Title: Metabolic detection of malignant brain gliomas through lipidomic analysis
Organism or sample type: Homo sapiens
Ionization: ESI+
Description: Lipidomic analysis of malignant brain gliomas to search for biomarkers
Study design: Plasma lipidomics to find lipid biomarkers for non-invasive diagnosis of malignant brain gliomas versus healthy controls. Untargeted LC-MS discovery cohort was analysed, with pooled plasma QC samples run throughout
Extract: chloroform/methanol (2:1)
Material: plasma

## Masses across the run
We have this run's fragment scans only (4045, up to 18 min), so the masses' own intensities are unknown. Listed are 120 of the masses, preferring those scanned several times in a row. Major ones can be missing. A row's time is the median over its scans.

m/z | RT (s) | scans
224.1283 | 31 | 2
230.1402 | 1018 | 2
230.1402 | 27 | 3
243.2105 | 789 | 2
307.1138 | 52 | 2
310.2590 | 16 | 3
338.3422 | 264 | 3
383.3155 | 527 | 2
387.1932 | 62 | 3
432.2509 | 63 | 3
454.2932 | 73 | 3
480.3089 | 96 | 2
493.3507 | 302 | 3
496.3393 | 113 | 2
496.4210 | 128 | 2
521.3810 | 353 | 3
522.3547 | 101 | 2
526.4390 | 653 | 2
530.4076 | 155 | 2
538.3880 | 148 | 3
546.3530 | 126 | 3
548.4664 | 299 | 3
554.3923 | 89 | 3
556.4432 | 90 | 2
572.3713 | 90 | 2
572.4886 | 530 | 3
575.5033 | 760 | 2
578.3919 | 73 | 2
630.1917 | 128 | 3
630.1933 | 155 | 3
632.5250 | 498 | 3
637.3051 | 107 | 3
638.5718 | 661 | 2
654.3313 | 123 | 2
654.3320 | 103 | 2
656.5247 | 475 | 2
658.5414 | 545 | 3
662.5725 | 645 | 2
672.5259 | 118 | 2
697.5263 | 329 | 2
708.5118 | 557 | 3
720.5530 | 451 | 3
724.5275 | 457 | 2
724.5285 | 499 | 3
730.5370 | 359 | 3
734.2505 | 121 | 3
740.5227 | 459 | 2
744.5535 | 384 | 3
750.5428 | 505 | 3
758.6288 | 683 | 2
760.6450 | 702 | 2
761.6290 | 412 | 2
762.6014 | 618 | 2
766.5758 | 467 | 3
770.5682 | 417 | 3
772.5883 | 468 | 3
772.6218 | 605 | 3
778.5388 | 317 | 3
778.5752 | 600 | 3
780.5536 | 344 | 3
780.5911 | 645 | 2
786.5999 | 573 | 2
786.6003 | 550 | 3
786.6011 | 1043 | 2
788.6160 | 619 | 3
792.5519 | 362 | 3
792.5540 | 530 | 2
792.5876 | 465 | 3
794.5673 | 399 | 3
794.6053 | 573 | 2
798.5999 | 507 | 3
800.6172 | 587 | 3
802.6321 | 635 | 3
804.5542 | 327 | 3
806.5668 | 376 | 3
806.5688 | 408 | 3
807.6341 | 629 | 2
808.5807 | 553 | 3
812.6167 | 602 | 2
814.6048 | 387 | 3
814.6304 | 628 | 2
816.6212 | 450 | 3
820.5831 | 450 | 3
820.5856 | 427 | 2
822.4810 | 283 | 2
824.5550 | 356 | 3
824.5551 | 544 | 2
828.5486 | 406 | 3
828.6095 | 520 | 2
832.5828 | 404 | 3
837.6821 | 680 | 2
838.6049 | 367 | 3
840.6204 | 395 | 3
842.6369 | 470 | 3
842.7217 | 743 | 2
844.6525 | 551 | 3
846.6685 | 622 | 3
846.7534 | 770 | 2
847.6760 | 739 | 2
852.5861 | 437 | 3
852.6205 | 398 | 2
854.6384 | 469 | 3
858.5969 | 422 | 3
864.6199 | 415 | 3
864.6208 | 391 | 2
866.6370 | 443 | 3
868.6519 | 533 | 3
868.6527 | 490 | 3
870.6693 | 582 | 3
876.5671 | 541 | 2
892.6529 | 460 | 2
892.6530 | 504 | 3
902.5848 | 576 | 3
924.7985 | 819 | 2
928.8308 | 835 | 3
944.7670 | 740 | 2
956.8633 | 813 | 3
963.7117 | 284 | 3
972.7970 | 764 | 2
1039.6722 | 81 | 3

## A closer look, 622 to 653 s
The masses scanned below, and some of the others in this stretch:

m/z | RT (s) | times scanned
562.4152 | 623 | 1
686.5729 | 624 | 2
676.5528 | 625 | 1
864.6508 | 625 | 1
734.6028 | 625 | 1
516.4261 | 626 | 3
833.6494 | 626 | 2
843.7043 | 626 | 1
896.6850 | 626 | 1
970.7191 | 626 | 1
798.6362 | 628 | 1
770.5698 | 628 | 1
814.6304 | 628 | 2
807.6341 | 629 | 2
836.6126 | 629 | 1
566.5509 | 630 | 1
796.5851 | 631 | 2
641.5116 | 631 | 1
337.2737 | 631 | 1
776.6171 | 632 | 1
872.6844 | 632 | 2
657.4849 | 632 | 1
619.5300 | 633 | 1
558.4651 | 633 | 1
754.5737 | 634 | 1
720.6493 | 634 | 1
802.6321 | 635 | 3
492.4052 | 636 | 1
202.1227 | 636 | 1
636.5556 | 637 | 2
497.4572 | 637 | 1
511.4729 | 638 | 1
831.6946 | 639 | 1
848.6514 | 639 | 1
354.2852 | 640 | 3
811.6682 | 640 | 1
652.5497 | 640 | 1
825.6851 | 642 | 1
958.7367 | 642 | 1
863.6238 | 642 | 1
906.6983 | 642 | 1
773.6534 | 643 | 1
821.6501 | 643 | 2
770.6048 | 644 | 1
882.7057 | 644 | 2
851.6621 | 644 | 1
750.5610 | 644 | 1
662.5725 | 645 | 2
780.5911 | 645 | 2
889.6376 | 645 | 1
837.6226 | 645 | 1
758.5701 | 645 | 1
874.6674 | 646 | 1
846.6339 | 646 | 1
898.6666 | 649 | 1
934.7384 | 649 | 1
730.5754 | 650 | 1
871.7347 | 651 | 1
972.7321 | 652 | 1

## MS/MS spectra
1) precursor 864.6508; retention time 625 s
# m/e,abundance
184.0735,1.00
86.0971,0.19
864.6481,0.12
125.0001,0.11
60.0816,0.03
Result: [M+H]+ of PC 42:5, C50H90NO8P (rule-based lipid annotation). Sum composition; the individual chains are not resolved.
Fragment ions:
  86.0971 C5H12N+
  125.0001 C2H6O4P+
  184.0735 C5H15NO4P+
  864.6481 precursor

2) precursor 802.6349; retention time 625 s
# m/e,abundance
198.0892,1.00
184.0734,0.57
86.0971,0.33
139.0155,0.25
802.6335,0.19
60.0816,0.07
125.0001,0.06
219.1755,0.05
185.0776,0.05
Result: Lipid: PC 37:1 (C45H88NO8P, [M+H]+). Sum composition; the individual chains are not resolved.
Fragment ions:
  60.0816 C3H10N+
  86.0971 C5H12N+
  125.0001 C2H6O4P+
  139.0155 C3H8O4P+
  184.0734 C5H15NO4P+
  198.0892 C6H17NO4P+
  219.1755 C15H23O+
  802.6335 precursor

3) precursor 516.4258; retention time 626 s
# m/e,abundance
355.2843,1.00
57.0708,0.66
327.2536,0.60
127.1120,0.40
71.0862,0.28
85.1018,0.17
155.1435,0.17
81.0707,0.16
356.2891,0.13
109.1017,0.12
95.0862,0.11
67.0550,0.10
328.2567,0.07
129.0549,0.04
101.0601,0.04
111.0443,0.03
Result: C29H58NO6+; most likely C29H54O6 as [M+NH4]+. No structure assigned. Estimated probability 0.98.
Fragment ions:
  57.0708 C4H9+
  67.0550 C5H7+
  71.0862 C5H11+
  81.0707 C6H9+
  85.1018 C6H13+
  95.0862 C7H11+
  109.1017 C8H13+
  127.1120 C8H15O+
  129.0549 C6H9O3+
  155.1435 C10H19O+
  327.2536 C19H35O4+
  355.2843 C21H39O4+

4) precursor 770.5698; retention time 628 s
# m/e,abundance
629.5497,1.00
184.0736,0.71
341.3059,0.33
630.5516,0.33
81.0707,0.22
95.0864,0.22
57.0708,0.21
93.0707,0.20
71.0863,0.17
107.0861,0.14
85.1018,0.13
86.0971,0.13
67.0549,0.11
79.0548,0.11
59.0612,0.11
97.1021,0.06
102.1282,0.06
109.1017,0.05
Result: Ion formula C43H81NO8P+; adduct and structure open. Estimated probability 1.00.
Fragment ions:
  57.0708 C4H9+
  67.0549 C5H7+
  71.0863 C5H11+
  79.0548 C6H7+
  81.0707 C6H9+
  85.1018 C6H13+
  86.0971 C5H12N+
  93.0707 C7H9+
  95.0864 C7H11+
  97.1021 C7H13+
  102.1282 C6H16N+
  107.0861 C8H11+
  109.1017 C8H13+
  184.0736 C5H15NO4P+
  341.3059 C21H41O3+
  629.5497 C41H73O4+

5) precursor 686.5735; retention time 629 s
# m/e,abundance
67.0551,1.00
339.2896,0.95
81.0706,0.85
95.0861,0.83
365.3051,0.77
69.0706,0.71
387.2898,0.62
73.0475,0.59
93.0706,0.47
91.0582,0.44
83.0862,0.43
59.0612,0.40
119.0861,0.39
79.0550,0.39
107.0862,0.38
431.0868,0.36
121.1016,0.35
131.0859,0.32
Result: Best ion formula, uncertain: C43H76NO5+.
Fragment ions:
  67.0551 C5H7+
  69.0706 C5H9+
  79.0550 C6H7+
  81.0706 C6H9+
  83.0862 C6H11+
  93.0706 C7H9+
  95.0861 C7H11+
  107.0862 C8H11+
  119.0861 C9H11+
  121.1016 C9H13+
  131.0859 C10H11+
  339.2896 C21H39O3+
  365.3051 C23H41O3+
  387.2898 C25H39O3+

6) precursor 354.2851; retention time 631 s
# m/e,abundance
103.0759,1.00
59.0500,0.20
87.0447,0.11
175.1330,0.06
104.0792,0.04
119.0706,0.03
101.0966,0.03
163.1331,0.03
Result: C17H40NO6+; most likely C17H36O6 as [M+NH4]+. No structure assigned. Estimated probability 0.95.
Fragment ions:
  59.0500 C3H7O+
  87.0447 C4H7O2+
  103.0759 C5H11O2+
  175.1330 C9H19O3+
Chance of each structure for C17H36O6 [M+NH4]+:
  0.42 CCCCOCCOCCOCOCCOCCOCCCC
  0.58 something else

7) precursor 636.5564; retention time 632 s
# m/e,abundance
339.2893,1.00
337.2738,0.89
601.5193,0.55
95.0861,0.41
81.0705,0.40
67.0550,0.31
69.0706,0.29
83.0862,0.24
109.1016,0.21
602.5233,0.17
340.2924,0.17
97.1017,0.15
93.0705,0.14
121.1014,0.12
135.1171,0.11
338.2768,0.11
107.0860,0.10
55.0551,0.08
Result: diacylglycerol; DG 18:1_18:2; C39H70O5; [M+NH4]+. Double-bond positions are not determined.
Fragment ions:
  55.0551 C4H7+
  67.0550 C5H7+
  69.0706 C5H9+
  81.0705 C6H9+
  83.0862 C6H11+
  93.0705 C7H9+
  95.0861 C7H11+
  97.1017 C7H13+
  107.0860 C8H11+
  109.1016 C8H13+
  121.1014 C9H13+
  135.1171 C10H15+
  337.2738 C21H37O3+
  339.2893 C21H39O3+
  601.5193 C39H69O4+ (H2O + NH3 lost)

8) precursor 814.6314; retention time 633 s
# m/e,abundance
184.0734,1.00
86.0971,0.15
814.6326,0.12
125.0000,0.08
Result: Fragments are those of a phosphatidylcholine. Mass fits PC 38:2, C46H88NO8P, as [M+H]+. Sum composition; the individual chains are not resolved.
Fragment ions:
  86.0971 C5H12N+
  125.0000 C2H6O4P+
  184.0734 C5H15NO4P+
  814.6326 precursor

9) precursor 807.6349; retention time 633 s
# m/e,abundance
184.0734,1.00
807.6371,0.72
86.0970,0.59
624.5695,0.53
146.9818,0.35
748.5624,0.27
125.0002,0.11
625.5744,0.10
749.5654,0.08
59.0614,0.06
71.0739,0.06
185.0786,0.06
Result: Ion formula C45H89N2NaO6P+; adduct and structure open. Estimated probability 0.99. Class: Sphingolipids.
Fragment ions:
  59.0614 C2H7N2+
  86.0970 C5H12N+
  748.5624 C42H80NNaO6P+ (C3H9N lost)
  807.6371 precursor

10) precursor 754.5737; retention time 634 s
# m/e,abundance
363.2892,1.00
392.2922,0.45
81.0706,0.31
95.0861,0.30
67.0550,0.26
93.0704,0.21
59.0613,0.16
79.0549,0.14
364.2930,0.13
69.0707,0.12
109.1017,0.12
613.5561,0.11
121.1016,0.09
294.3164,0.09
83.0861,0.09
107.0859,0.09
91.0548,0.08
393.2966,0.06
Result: [M+H]+ of PE O-38:4, C43H80NO7P. Estimated probability 0.95.
Fragment ions:
  67.0550 C5H7+
  69.0707 C5H9+
  79.0549 C6H7+
  81.0706 C6H9+
  83.0861 C6H11+
  91.0548 C7H7+
  93.0704 C7H9+
  95.0861 C7H11+
  107.0859 C8H11+
  109.1017 C8H13+
  121.1016 C9H13+
  294.3164 C20H40N+
  363.2892 C23H39O3+
  392.2922 C20H43NO4P+
  613.5561 C41H73O3+

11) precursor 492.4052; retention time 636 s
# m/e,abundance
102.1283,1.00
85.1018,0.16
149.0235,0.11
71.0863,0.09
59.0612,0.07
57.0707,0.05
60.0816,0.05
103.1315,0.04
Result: Ion formula C30H54NO4+; adduct and structure open. Estimated probability 0.97. Class: Benzene and substituted derivatives.
Fragment ions:
  57.0707 C4H9+
  71.0863 C5H11+
  85.1018 C6H13+
  149.0235 C8H5O3+

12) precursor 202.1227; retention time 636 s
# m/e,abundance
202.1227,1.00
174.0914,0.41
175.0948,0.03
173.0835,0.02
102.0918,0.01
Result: C13H16NO+; most likely C13H15NO as [M+H]+. No structure assigned. Estimated probability 0.74.
Fragment ions:
  174.0914 C11H12NO+ (C2H4 lost)
  202.1227 precursor
Chance of each structure for C13H15NO [M+H]+:
  0.42 6-ethoxy-2,4-dimethylquinoline, CCOc1ccc2nc(C)cc(C)c2c1
  0.03 6-ethoxy-2,3-dimethylquinoline, CCOc1ccc2nc(C)c(C)cc2c1
  0.55 something else

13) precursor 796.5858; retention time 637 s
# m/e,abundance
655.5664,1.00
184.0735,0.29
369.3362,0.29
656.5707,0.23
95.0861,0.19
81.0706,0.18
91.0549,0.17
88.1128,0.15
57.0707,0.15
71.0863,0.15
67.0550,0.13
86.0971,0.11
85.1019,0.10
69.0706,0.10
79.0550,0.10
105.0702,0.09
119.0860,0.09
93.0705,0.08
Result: Ion formula C45H83NO8P+; adduct and structure open. Estimated probability 0.99.
Fragment ions:
  57.0707 C4H9+
  67.0550 C5H7+
  69.0706 C5H9+
  71.0863 C5H11+
  79.0550 C6H7+
  81.0706 C6H9+
  85.1019 C6H13+
  86.0971 C5H12N+
  88.1128 C5H14N+
  91.0549 C7H7+
  93.0705 C7H9+
  95.0861 C7H11+
  105.0702 C8H9+
  119.0860 C9H11+
  184.0735 C5H15NO4P+
  369.3362 C23H45O3+
  655.5664 C43H75O4+

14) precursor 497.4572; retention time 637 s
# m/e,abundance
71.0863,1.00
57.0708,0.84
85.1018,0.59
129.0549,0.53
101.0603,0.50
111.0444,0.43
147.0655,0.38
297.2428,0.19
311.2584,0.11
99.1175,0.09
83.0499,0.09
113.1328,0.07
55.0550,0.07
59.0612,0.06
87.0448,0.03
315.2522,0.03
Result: Ion formula C31H61O4+; adduct and structure open. Estimated probability 0.99.
Fragment ions:
  55.0550 C4H7+
  57.0708 C4H9+
  71.0863 C5H11+
  83.0499 C5H7O+
  85.1018 C6H13+
  99.1175 C7H15+
  101.0603 C5H9O2+
  111.0444 C6H7O2+
  113.1328 C8H17+
  129.0549 C6H9O3+
  147.0655 C6H11O4+
  297.2428 C18H33O3+
  311.2584 C19H35O3+

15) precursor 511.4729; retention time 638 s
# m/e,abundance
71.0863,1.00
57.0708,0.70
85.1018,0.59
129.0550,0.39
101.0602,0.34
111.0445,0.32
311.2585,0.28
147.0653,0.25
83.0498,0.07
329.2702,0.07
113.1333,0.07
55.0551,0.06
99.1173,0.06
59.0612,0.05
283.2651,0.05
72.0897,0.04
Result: Ion formula C32H63O4+; adduct and structure open. Estimated probability 0.99.
Fragment ions:
  55.0551 C4H7+
  57.0708 C4H9+
  71.0863 C5H11+
  83.0498 C5H7O+
  85.1018 C6H13+
  99.1173 C7H15+
  101.0602 C5H9O2+
  111.0445 C6H7O2+
  113.1333 C8H17+
  129.0550 C6H9O3+
  147.0653 C6H11O4+
  283.2651 C18H35O2+
  311.2585 C19H35O3+
  329.2702 C19H37O4+

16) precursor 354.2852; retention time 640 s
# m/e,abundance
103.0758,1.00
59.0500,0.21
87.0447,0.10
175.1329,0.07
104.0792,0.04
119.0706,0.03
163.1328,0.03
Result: C17H40NO6+; most likely C17H36O6 as [M+NH4]+. No structure assigned. Estimated probability 0.95. Class: Organooxygen compounds.
Fragment ions:
  59.0500 C3H7O+
  87.0447 C4H7O2+
  103.0758 C5H11O2+
  175.1329 C9H19O3+
Chance of each structure for C17H36O6 [M+NH4]+:
  0.42 CCCCOCCOCCOCOCCOCCOCCCC
  0.58 something else

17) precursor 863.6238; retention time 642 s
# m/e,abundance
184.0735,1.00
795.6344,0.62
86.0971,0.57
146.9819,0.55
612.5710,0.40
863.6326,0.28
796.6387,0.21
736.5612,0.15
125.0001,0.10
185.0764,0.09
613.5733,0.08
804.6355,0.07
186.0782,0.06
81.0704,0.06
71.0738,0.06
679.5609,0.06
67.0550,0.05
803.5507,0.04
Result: Fragments with one fitting formula: 86.0971 C5H12N+, 81.0704 C6H9+.

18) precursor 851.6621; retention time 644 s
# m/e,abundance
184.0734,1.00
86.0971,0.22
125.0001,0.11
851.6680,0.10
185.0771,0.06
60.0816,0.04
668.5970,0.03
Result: Best ion formula, uncertain: C47H93N2NaO7P+. Another ion of the same compound would help confirm this. Estimated probability 0.72.
Fragment ions:
  86.0971 C5H12N+
  851.6680 precursor

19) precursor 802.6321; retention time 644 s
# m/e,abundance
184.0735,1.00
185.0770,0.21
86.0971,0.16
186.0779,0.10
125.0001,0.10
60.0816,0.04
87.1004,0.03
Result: PC 37:1, C45H88NO8P, [M+H]+; phosphatidylcholine by its class-specific fragments. Only the total of carbons and double bonds is known.
Fragment ions:
  86.0971 C5H12N+
  125.0001 C2H6O4P+
  184.0735 C5H15NO4P+

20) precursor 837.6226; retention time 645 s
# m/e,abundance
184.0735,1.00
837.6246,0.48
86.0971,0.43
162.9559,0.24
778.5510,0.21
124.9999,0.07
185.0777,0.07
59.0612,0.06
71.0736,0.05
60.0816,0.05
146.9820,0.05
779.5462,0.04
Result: A weak lead: SM 41:2;O2, C46H91N2O6P, [M+K]+. Another ion of the same compound would help confirm this. Estimated probability 0.68.
Fragment ions:
  59.0612 C2H7N2+
  60.0816 C3H10N+
  86.0971 C5H12N+
  162.9559 C2H5KO4P+
  778.5510 C43H82KNO6P+ (C3H9N lost)
  779.5462 C42H81KN2O6P+ (C4H10 lost)
  837.6246 precursor

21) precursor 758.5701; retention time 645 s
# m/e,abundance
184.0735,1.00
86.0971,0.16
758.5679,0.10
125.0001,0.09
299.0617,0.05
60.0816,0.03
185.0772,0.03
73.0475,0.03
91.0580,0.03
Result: PC 34:2, C42H80NO8P, [M+H]+; phosphatidylcholine by its class-specific fragments.
Fragment ions:
  86.0971 C5H12N+
  125.0001 C2H6O4P+
  184.0735 C5H15NO4P+
  758.5679 precursor

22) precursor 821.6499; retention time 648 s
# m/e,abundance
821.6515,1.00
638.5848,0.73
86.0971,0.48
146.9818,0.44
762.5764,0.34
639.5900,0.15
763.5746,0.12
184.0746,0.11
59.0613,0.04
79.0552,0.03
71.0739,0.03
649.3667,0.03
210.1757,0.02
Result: Comes out with scan 20, and the two masses fit one molecule, C46H91N2O6P, as [M+K]+ there and [M+Na]+ here. The ion is then C46H91N2NaO6P+.
Fragment ions:
  59.0613 C2H7N2+
  79.0552 C6H7+
  86.0971 C5H12N+
  146.9818 C2H5NaO4P+
  762.5764 C43H82NNaO6P+ (C3H9N lost)
  763.5746 C42H81N2NaO6P+ (C4H10 lost)
  821.6515 precursor

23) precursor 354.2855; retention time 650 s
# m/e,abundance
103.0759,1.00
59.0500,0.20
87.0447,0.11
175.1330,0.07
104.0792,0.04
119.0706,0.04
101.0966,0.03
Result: C17H40NO6+; most likely C17H36O6 as [M+NH4]+. No structure assigned. Estimated probability 0.95. Class: Organooxygen compounds.
Fragment ions:
  59.0500 C3H7O+
  87.0447 C4H7O2+
  103.0759 C5H11O2+
  175.1330 C9H19O3+
Chance of each structure for C17H36O6 [M+NH4]+:
  0.42 CCCCOCCOCCOCOCCOCCOCCCC
  0.58 something else

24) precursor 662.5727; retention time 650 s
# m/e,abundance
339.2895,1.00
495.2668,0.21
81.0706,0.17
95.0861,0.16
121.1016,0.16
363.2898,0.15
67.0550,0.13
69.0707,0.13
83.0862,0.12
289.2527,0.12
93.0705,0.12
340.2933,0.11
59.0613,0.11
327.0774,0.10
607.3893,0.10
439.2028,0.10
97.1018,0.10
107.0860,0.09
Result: Level 3: DG 18:1_20:3 | C41H72O5 | [M+NH4]+. Chain lengths come from the fragments; sn-positions and double-bond positions are open.
Fragment ions:
  67.0550 C5H7+
  69.0707 C5H9+
  81.0706 C6H9+
  83.0862 C6H11+
  93.0705 C7H9+
  95.0861 C7H11+
  97.1018 C7H13+
  107.0860 C8H11+
  121.1016 C9H13+
  289.2527 C20H33O+
  339.2895 C21H39O3+
  363.2898 C23H39O3+

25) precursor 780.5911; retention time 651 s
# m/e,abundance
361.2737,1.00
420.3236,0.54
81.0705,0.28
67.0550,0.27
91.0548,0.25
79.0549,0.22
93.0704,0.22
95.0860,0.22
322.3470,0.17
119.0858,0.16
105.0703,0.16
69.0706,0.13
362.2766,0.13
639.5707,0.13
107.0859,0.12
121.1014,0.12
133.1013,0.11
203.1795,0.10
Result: Ion formula C45H83NO7P+; adduct and structure open. Estimated probability 0.97.
Fragment ions:
  67.0550 C5H7+
  69.0706 C5H9+
  79.0549 C6H7+
  81.0705 C6H9+
  91.0548 C7H7+
  93.0704 C7H9+
  95.0860 C7H11+
  105.0703 C8H9+
  107.0859 C8H11+
  119.0858 C9H11+
  121.1014 C9H13+
  133.1013 C10H13+
  203.1795 C15H23+
  322.3470 C22H44N+
  361.2737 C23H37O3+
  420.3236 C22H47NO4P+
  639.5707 C43H75O3+

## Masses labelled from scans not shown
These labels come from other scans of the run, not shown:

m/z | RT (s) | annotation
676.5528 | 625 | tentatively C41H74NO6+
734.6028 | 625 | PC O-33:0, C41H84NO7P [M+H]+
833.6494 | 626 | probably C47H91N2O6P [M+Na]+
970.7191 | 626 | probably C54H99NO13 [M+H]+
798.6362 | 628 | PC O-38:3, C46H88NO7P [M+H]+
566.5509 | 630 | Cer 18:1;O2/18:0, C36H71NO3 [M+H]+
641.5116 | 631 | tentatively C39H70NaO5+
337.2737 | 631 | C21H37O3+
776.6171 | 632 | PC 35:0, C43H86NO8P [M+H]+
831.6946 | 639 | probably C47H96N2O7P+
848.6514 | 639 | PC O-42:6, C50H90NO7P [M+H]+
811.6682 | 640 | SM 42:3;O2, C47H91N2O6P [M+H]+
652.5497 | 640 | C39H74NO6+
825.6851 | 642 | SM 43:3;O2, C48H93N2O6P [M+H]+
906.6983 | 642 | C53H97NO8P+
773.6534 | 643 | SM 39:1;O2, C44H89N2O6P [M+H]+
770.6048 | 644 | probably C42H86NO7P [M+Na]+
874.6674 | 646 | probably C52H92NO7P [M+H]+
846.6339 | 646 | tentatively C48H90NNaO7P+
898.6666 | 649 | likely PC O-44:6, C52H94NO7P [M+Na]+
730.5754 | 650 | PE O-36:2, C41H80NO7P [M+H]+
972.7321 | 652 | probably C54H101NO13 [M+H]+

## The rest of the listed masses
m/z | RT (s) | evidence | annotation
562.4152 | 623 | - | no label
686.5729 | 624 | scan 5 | tentatively C43H76NO5+
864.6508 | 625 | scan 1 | PC 42:5, C50H90NO8P [M+H]+
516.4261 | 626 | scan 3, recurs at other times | probably C29H54O6 [M+NH4]+ (perhaps background, or a peak's tail)
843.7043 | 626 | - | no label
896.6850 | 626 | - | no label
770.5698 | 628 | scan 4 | C43H81NO8P+
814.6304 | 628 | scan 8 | PC 38:2, C46H88NO8P [M+H]+
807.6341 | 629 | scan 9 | C45H89N2NaO6P+
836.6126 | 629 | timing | probably [M+Na]+ of the molecule that gives 814.6304 (PC 38:2)
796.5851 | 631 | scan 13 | C45H83NO8P+
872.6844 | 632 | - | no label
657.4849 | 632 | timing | probably [M+K]+ of the molecule that gives 636.5556 (DG 18:1_18:2)
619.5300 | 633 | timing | probably [M+H]+ of the molecule that gives 636.5556 (DG 18:1_18:2)
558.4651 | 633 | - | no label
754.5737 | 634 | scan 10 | PE O-38:4, C43H80NO7P [M+H]+
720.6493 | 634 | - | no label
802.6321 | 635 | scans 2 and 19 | PC 37:1, C45H88NO8P [M+H]+
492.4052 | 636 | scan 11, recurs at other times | C30H54NO4+ (perhaps background, or a peak's tail)
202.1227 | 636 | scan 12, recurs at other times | probably C13H15NO [M+H]+ (perhaps background, or a peak's tail)
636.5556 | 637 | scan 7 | DG 18:1_18:2, C39H70O5 [M+NH4]+
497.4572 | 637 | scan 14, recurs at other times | C31H61O4+ (perhaps background, or a peak's tail)
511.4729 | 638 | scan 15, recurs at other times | C32H63O4+ (perhaps background, or a peak's tail)
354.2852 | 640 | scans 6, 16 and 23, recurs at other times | probably C17H36O6 [M+NH4]+ (perhaps background, or a peak's tail)
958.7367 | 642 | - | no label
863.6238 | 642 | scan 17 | no label
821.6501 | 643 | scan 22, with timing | probably [M+Na]+ of the molecule that gives 837.6226 (tentatively SM 41:2;O2)
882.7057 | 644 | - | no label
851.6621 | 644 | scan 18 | tentatively C47H93N2NaO7P+
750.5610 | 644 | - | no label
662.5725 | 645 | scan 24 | DG 18:1_20:3, C41H72O5 [M+NH4]+
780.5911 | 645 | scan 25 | C45H83NO7P+
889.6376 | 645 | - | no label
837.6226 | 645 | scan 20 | tentatively SM 41:2;O2, C46H91N2O6P [M+K]+
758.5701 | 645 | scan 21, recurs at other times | PC 34:2, C42H80NO8P [M+H]+ (perhaps background, or a peak's tail)
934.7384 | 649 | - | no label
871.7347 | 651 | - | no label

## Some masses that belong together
- At 628 s, 2 masses probably come from one molecule, PC 38:2 (C46H88NO8P): 814.6304 [M+H]+ and 836.6126 [M+Na]+.
- At 637 s, 3 masses probably come from one molecule, DG 18:1_18:2 (C39H70O5): 636.5556 [M+NH4]+, 619.5300 [M+H]+ and 657.4849 [M+K]+.
- At 645 s, 2 masses probably come from one molecule, tentatively SM 41:2;O2 (C46H91N2O6P): 837.6226 [M+K]+ and 821.6501 [M+Na]+.